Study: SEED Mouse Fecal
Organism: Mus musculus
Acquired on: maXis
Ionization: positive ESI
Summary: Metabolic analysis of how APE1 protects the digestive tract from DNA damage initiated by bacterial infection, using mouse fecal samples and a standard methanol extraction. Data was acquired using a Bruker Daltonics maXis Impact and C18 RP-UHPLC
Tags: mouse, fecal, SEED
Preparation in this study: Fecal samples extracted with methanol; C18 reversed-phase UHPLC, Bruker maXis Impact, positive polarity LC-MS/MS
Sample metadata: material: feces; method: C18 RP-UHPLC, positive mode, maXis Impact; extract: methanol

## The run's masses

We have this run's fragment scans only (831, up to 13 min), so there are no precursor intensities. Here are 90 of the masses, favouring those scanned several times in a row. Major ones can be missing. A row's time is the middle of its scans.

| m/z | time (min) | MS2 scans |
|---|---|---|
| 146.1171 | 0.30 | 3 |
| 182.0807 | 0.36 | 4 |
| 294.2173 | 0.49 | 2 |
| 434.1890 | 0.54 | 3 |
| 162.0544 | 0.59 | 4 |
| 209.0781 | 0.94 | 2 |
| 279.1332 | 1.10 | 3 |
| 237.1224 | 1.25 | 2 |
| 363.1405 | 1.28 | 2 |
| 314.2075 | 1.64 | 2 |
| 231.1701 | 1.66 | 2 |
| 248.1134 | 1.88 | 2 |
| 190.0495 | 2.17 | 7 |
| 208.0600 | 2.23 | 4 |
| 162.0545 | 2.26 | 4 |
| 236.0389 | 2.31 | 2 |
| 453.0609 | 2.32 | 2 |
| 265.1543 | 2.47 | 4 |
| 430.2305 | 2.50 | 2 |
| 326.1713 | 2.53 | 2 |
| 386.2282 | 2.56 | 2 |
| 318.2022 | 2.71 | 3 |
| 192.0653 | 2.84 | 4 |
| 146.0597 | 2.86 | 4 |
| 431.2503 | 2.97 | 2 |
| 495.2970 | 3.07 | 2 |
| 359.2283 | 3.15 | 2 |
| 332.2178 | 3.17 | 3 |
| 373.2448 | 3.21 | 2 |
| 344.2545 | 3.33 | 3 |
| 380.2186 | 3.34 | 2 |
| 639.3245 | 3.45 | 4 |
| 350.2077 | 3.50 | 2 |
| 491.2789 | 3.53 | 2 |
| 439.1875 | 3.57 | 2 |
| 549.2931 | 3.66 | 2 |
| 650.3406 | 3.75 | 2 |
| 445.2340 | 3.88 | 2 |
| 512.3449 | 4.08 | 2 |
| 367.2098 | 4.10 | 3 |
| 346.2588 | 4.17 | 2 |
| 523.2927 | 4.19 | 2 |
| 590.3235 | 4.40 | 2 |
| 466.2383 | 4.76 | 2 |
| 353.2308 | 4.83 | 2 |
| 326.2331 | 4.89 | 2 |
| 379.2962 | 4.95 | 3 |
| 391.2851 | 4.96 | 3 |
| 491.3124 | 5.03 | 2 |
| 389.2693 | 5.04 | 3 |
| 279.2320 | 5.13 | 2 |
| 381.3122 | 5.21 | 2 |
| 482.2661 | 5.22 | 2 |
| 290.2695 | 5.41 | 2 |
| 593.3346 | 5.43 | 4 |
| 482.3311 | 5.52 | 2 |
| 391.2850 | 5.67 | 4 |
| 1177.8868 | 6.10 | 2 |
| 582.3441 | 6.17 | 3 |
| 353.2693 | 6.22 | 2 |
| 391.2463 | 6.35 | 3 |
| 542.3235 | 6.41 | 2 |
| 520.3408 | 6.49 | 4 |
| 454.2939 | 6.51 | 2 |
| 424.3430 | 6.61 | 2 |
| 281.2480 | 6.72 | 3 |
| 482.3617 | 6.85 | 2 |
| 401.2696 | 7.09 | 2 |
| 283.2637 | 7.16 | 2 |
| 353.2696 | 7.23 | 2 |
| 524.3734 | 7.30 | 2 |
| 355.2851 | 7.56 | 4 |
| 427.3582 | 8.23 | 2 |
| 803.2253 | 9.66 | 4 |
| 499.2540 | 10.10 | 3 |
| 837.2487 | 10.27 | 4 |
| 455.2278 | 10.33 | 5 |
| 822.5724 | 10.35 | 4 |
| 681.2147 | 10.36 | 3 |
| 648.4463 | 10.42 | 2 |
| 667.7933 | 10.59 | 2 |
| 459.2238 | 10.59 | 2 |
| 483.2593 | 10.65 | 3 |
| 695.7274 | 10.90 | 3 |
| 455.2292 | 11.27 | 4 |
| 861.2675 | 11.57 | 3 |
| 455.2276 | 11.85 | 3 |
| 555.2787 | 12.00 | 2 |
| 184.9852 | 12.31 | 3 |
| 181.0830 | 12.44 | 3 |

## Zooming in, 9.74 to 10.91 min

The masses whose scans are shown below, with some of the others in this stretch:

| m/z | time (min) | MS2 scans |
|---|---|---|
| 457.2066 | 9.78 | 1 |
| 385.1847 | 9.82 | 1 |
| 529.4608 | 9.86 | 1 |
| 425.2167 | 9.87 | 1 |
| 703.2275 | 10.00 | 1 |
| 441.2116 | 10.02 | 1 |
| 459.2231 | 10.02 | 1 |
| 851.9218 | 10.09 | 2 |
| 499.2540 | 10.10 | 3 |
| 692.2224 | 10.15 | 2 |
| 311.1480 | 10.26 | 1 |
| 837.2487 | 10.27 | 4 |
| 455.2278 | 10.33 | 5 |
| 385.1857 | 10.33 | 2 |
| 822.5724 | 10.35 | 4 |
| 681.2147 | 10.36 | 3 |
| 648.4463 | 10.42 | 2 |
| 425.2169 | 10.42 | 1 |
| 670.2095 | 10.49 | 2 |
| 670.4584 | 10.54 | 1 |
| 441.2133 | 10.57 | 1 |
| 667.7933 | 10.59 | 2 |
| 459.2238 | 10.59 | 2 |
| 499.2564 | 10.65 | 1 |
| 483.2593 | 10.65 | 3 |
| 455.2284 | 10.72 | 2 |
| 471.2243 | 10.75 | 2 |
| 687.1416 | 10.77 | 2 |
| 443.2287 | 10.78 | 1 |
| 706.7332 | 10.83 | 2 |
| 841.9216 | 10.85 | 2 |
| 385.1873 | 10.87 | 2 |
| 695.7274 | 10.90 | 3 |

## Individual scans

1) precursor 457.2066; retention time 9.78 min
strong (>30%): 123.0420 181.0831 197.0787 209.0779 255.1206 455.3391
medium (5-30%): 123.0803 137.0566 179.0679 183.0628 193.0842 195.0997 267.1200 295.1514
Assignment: C20H34NaO10+; most likely C20H34O10 as [M+Na]+. No structure assigned. This scan alone may not settle the call. (p = 0.74).
Peaks: 295.1514 C14H24NaO5+ | 267.1200 C12H20NaO5+ | 255.1206 C11H20NaO5+ | 209.0779 C9H14NaO4+ | 197.0787 C8H14NaO4+ | 195.0997 C9H16NaO3+ | 193.0842 C9H14NaO3+ | 183.0628 C7H12NaO4+ | 181.0831 C8H14NaO3+ | 179.0679 C8H12NaO3+ | 137.0566 C6H10NaO2+ | 123.0803 C8H11O+ | 123.0420 C5H8NaO2+

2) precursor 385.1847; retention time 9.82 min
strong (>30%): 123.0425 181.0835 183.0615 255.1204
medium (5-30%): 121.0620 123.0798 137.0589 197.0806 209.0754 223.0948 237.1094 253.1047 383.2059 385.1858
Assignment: Tentative composition C17H30NaO8+. (p = 0.60).
Peaks: 385.1858 precursor | 255.1204 C11H20NaO5+ | 253.1047 C11H18NaO5+ | 237.1094 C11H18NaO4+ | 223.0948 C10H16NaO4+ | 197.0806 C10H13O4+ | 183.0615 C7H12NaO4+ | 181.0835 C8H14NaO3+ | 137.0589 C8H9O2+ | 123.0798 C8H11O+ | 123.0425 C5H8NaO2+ | 121.0620 C6H10NaO+

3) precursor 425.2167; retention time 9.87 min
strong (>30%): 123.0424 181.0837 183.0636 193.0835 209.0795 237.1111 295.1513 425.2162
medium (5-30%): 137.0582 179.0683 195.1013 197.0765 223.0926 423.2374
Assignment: Tentative composition C20H34NaO8+. This scan alone may not settle the call. (p = 0.63).
Peaks: 425.2162 precursor | 295.1513 C14H24NaO5+ | 237.1111 C13H17O4+ | 223.0926 C10H16NaO4+ | 195.1013 C11H15O3+ | 193.0835 C9H14NaO3+ | 183.0636 C7H12NaO4+ | 181.0837 C8H14NaO3+ | 179.0683 C8H12NaO3+ | 123.0424 C5H8NaO2+

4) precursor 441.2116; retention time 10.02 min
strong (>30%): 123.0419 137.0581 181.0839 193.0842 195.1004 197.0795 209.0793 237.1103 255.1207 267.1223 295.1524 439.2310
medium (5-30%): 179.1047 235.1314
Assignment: C20H34NaO9+; most likely C20H34O9 as [M+Na]+. No structure assigned. This scan alone may not settle the call. (p = 0.74).
Peaks: 295.1524 C14H24NaO5+ | 267.1223 C14H19O5+ | 255.1207 C11H20NaO5+ | 237.1103 C11H18NaO4+ | 209.0793 C9H14NaO4+ | 197.0795 C10H13O4+ | 195.1004 C11H15O3+ | 193.0842 C9H14NaO3+ | 181.0839 C8H14NaO3+ | 179.1047 C9H16NaO2+ | 137.0581 C6H10NaO2+ | 123.0419 C5H8NaO2+

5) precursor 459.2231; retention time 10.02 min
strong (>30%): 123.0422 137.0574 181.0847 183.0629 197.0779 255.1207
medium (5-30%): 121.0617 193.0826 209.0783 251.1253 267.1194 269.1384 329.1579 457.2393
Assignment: Tentative composition C20H36NaO10+. Another ion of the same compound would help confirm this. (p = 0.64).
Peaks: 269.1384 C14H21O5+ | 267.1194 C12H20NaO5+ | 255.1207 C11H20NaO5+ | 251.1253 C12H20NaO4+ | 209.0783 C9H14NaO4+ | 197.0779 C8H14NaO4+ | 193.0826 C9H14NaO3+ | 183.0629 C7H12NaO4+ | 181.0847 C10H13O3+ | 137.0574 C6H10NaO2+ | 123.0422 C5H8NaO2+ | 121.0617 C6H10NaO+

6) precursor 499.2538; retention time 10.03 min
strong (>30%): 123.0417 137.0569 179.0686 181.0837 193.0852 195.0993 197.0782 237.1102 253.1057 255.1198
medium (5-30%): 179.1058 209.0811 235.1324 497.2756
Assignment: Tentative composition C23H40NaO10+. This scan alone may not settle the call. (p = 0.59).
Peaks: 255.1198 C11H20NaO5+ | 237.1102 C11H18NaO4+ | 235.1324 C14H19O3+ | 209.0811 C11H13O4+ | 197.0782 C8H14NaO4+ | 195.0993 C9H16NaO3+ | 193.0852 C11H13O3+ | 181.0837 C8H14NaO3+ | 179.1058 C11H15O2+ | 179.0686 C8H12NaO3+ | 137.0569 C6H10NaO2+ | 123.0417 C5H8NaO2+

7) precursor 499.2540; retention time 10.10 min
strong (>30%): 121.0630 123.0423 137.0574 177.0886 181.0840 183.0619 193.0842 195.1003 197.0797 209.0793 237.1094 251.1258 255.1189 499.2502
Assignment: Tentative composition C23H40NaO10+. This scan alone may not settle the call. (p = 0.70).
Peaks: 499.2502 precursor | 255.1189 C11H20NaO5+ | 251.1258 C12H20NaO4+ | 237.1094 C11H18NaO4+ | 209.0793 C9H14NaO4+ | 197.0797 C10H13O4+ | 195.1003 C11H15O3+ | 193.0842 C9H14NaO3+ | 183.0619 C7H12NaO4+ | 181.0840 C8H14NaO3+ | 177.0886 C9H14NaO2+ | 137.0574 C6H10NaO2+ | 123.0423 C5H8NaO2+ | 121.0630 C6H10NaO+

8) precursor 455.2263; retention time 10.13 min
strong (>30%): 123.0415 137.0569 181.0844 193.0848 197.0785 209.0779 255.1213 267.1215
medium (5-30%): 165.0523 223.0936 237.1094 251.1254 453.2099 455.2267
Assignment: C21H36NaO9+; most likely C21H36O9 as [M+Na]+. No structure assigned. (p = 0.82).
Peaks: 455.2267 precursor | 251.1254 C12H20NaO4+ | 237.1094 C11H18NaO4+ | 223.0936 C10H16NaO4+ | 209.0779 C9H14NaO4+ | 197.0785 C8H14NaO4+ | 193.0848 C11H13O3+ | 181.0844 C8H14NaO3+ | 165.0523 C7H10NaO3+ | 137.0569 C6H10NaO2+ | 123.0415 C5H8NaO2+

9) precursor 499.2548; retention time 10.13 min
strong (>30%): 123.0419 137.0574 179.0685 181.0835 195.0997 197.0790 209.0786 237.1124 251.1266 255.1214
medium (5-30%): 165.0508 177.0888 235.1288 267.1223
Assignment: Tentative composition C23H40NaO10+. This scan alone may not settle the call. (p = 0.65).
Peaks: 267.1223 C14H19O5+ | 237.1124 C13H17O4+ | 209.0786 C9H14NaO4+ | 197.0790 C8H14NaO4+ | 195.0997 C9H16NaO3+ | 181.0835 C8H14NaO3+ | 179.0685 C8H12NaO3+ | 177.0888 C9H14NaO2+ | 137.0574 C6H10NaO2+ | 123.0419 C5H8NaO2+

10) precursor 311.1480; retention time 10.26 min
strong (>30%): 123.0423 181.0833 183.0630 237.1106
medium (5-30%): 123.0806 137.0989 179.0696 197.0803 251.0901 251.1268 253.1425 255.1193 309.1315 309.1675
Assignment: Neutral losses: C2H4O2 to 251.1268. Fragments with one fitting formula: 123.0806 C8H11O+.

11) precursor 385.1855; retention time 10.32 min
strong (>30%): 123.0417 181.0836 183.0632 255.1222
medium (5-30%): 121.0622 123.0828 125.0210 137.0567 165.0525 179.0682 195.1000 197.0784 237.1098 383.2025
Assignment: Tentative composition C17H30NaO8+. (p = 0.60).
Peaks: 255.1222 C13H19O5+ | 237.1098 C11H18NaO4+ | 197.0784 C8H14NaO4+ | 195.1000 C9H16NaO3+ | 183.0632 C7H12NaO4+ | 181.0836 C8H14NaO3+ | 179.0682 C8H12NaO3+ | 165.0525 C7H10NaO3+ | 137.0567 C6H10NaO2+ | 125.0210 C4H6NaO3+ | 123.0417 C5H8NaO2+ | 121.0622 C6H10NaO+

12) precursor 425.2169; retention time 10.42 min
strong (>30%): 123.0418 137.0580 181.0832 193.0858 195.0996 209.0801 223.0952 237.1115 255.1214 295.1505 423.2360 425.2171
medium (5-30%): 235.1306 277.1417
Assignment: Tentative composition C20H34NaO8+. This scan alone may not settle the call. (p = 0.64).
Peaks: 425.2171 precursor | 295.1505 C14H24NaO5+ | 277.1417 C14H22NaO4+ | 237.1115 C13H17O4+ | 235.1306 C12H20NaO3+ | 223.0952 C12H15O4+ | 209.0801 C11H13O4+ | 195.0996 C9H16NaO3+ | 193.0858 C11H13O3+ | 181.0832 C8H14NaO3+ | 137.0580 C6H10NaO2+ | 123.0418 C5H8NaO2+

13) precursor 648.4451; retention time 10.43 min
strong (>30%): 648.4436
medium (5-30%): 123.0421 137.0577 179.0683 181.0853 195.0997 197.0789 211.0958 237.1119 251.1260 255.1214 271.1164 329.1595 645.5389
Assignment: Formula candidates: C35H63NNaO8+ 0.13.

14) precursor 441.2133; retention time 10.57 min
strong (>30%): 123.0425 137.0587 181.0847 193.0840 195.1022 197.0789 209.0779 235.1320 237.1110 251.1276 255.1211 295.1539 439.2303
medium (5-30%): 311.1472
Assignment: Neutral losses: C6H10O4 to 295.1539. Formula candidates: C23H29N4O5+ 0.29.

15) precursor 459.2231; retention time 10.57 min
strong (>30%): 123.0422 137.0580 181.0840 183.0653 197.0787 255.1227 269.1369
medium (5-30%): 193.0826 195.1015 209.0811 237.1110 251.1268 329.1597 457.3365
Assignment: Tentative composition C20H36NaO10+. Another ion of the same compound would help confirm this. (p = 0.66).
Peaks: 329.1597 C16H25O7+ | 255.1227 C13H19O5+ | 251.1268 C14H19O4+ | 237.1110 C13H17O4+ | 209.0811 C11H13O4+ | 197.0787 C8H14NaO4+ | 195.1015 C11H15O3+ | 193.0826 C9H14NaO3+ | 183.0653 C9H11O4+ | 181.0840 C8H14NaO3+ | 137.0580 C6H10NaO2+ | 123.0422 C5H8NaO2+

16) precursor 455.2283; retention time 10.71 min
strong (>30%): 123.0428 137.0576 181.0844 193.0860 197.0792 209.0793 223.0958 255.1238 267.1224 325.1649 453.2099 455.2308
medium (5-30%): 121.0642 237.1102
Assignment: C21H36NaO9+; most likely C21H36O9 as [M+Na]+. No structure assigned. (p = 0.83).
Peaks: 325.1649 C17H25O6+ | 267.1224 C14H19O5+ | 255.1238 C13H19O5+ | 237.1102 C11H18NaO4+ | 223.0958 C12H15O4+ | 209.0793 C9H14NaO4+ | 197.0792 C8H14NaO4+ | 193.0860 C11H13O3+ | 137.0576 C6H10NaO2+ | 121.0642 C8H9O+

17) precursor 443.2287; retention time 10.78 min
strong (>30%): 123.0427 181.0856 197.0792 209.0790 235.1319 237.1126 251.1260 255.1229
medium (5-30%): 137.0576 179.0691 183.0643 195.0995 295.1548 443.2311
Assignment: Formula candidates: C23H31N4O5+ 0.16.

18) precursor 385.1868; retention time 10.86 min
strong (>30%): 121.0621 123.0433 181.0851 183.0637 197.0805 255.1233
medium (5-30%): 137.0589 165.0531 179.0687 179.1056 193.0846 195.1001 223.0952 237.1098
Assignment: Tentative composition C17H30NaO8+. (p = 0.60).
Peaks: 255.1233 C13H19O5+ | 237.1098 C11H18NaO4+ | 197.0805 C10H13O4+ | 193.0846 C11H13O3+ | 181.0851 C10H13O3+ | 179.1056 C11H15O2+ | 179.0687 C8H12NaO3+ | 137.0589 C8H9O2+ | 123.0433 C7H7O2+ | 121.0621 C6H10NaO+

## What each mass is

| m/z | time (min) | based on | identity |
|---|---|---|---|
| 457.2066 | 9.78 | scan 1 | probably C20H34O10 [M+Na]+ |
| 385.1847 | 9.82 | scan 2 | tentatively C17H30NaO8+ |
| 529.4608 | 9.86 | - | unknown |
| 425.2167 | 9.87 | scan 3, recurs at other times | tentatively C20H34NaO8+ (perhaps background, or a peak's tail) |
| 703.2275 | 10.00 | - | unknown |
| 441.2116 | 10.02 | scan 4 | probably C20H34O9 [M+Na]+ |
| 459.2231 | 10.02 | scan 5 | tentatively C20H36NaO10+ |
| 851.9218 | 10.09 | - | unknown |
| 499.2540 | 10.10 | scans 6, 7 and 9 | tentatively C23H40NaO10+ |
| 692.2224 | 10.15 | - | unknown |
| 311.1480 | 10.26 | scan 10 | unknown |
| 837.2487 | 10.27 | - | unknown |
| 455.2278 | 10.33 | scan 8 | probably C21H36O9 [M+Na]+ |
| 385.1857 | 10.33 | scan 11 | tentatively C17H30NaO8+ |
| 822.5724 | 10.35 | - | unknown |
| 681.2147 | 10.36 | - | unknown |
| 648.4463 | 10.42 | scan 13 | unknown |
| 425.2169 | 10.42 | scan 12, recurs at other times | tentatively C20H34NaO8+ (perhaps background, or a peak's tail) |
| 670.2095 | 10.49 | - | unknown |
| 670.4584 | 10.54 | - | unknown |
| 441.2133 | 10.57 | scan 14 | unknown |
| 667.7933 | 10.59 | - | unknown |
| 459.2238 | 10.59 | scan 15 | tentatively C20H36NaO10+ |
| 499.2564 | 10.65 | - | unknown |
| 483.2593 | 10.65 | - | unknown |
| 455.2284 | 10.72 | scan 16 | probably C21H36O9 [M+Na]+ |
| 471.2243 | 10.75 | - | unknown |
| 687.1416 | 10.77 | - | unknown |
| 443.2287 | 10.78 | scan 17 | unknown |
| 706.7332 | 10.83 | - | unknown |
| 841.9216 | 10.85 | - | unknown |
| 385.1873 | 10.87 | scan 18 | tentatively C17H30NaO8+ |
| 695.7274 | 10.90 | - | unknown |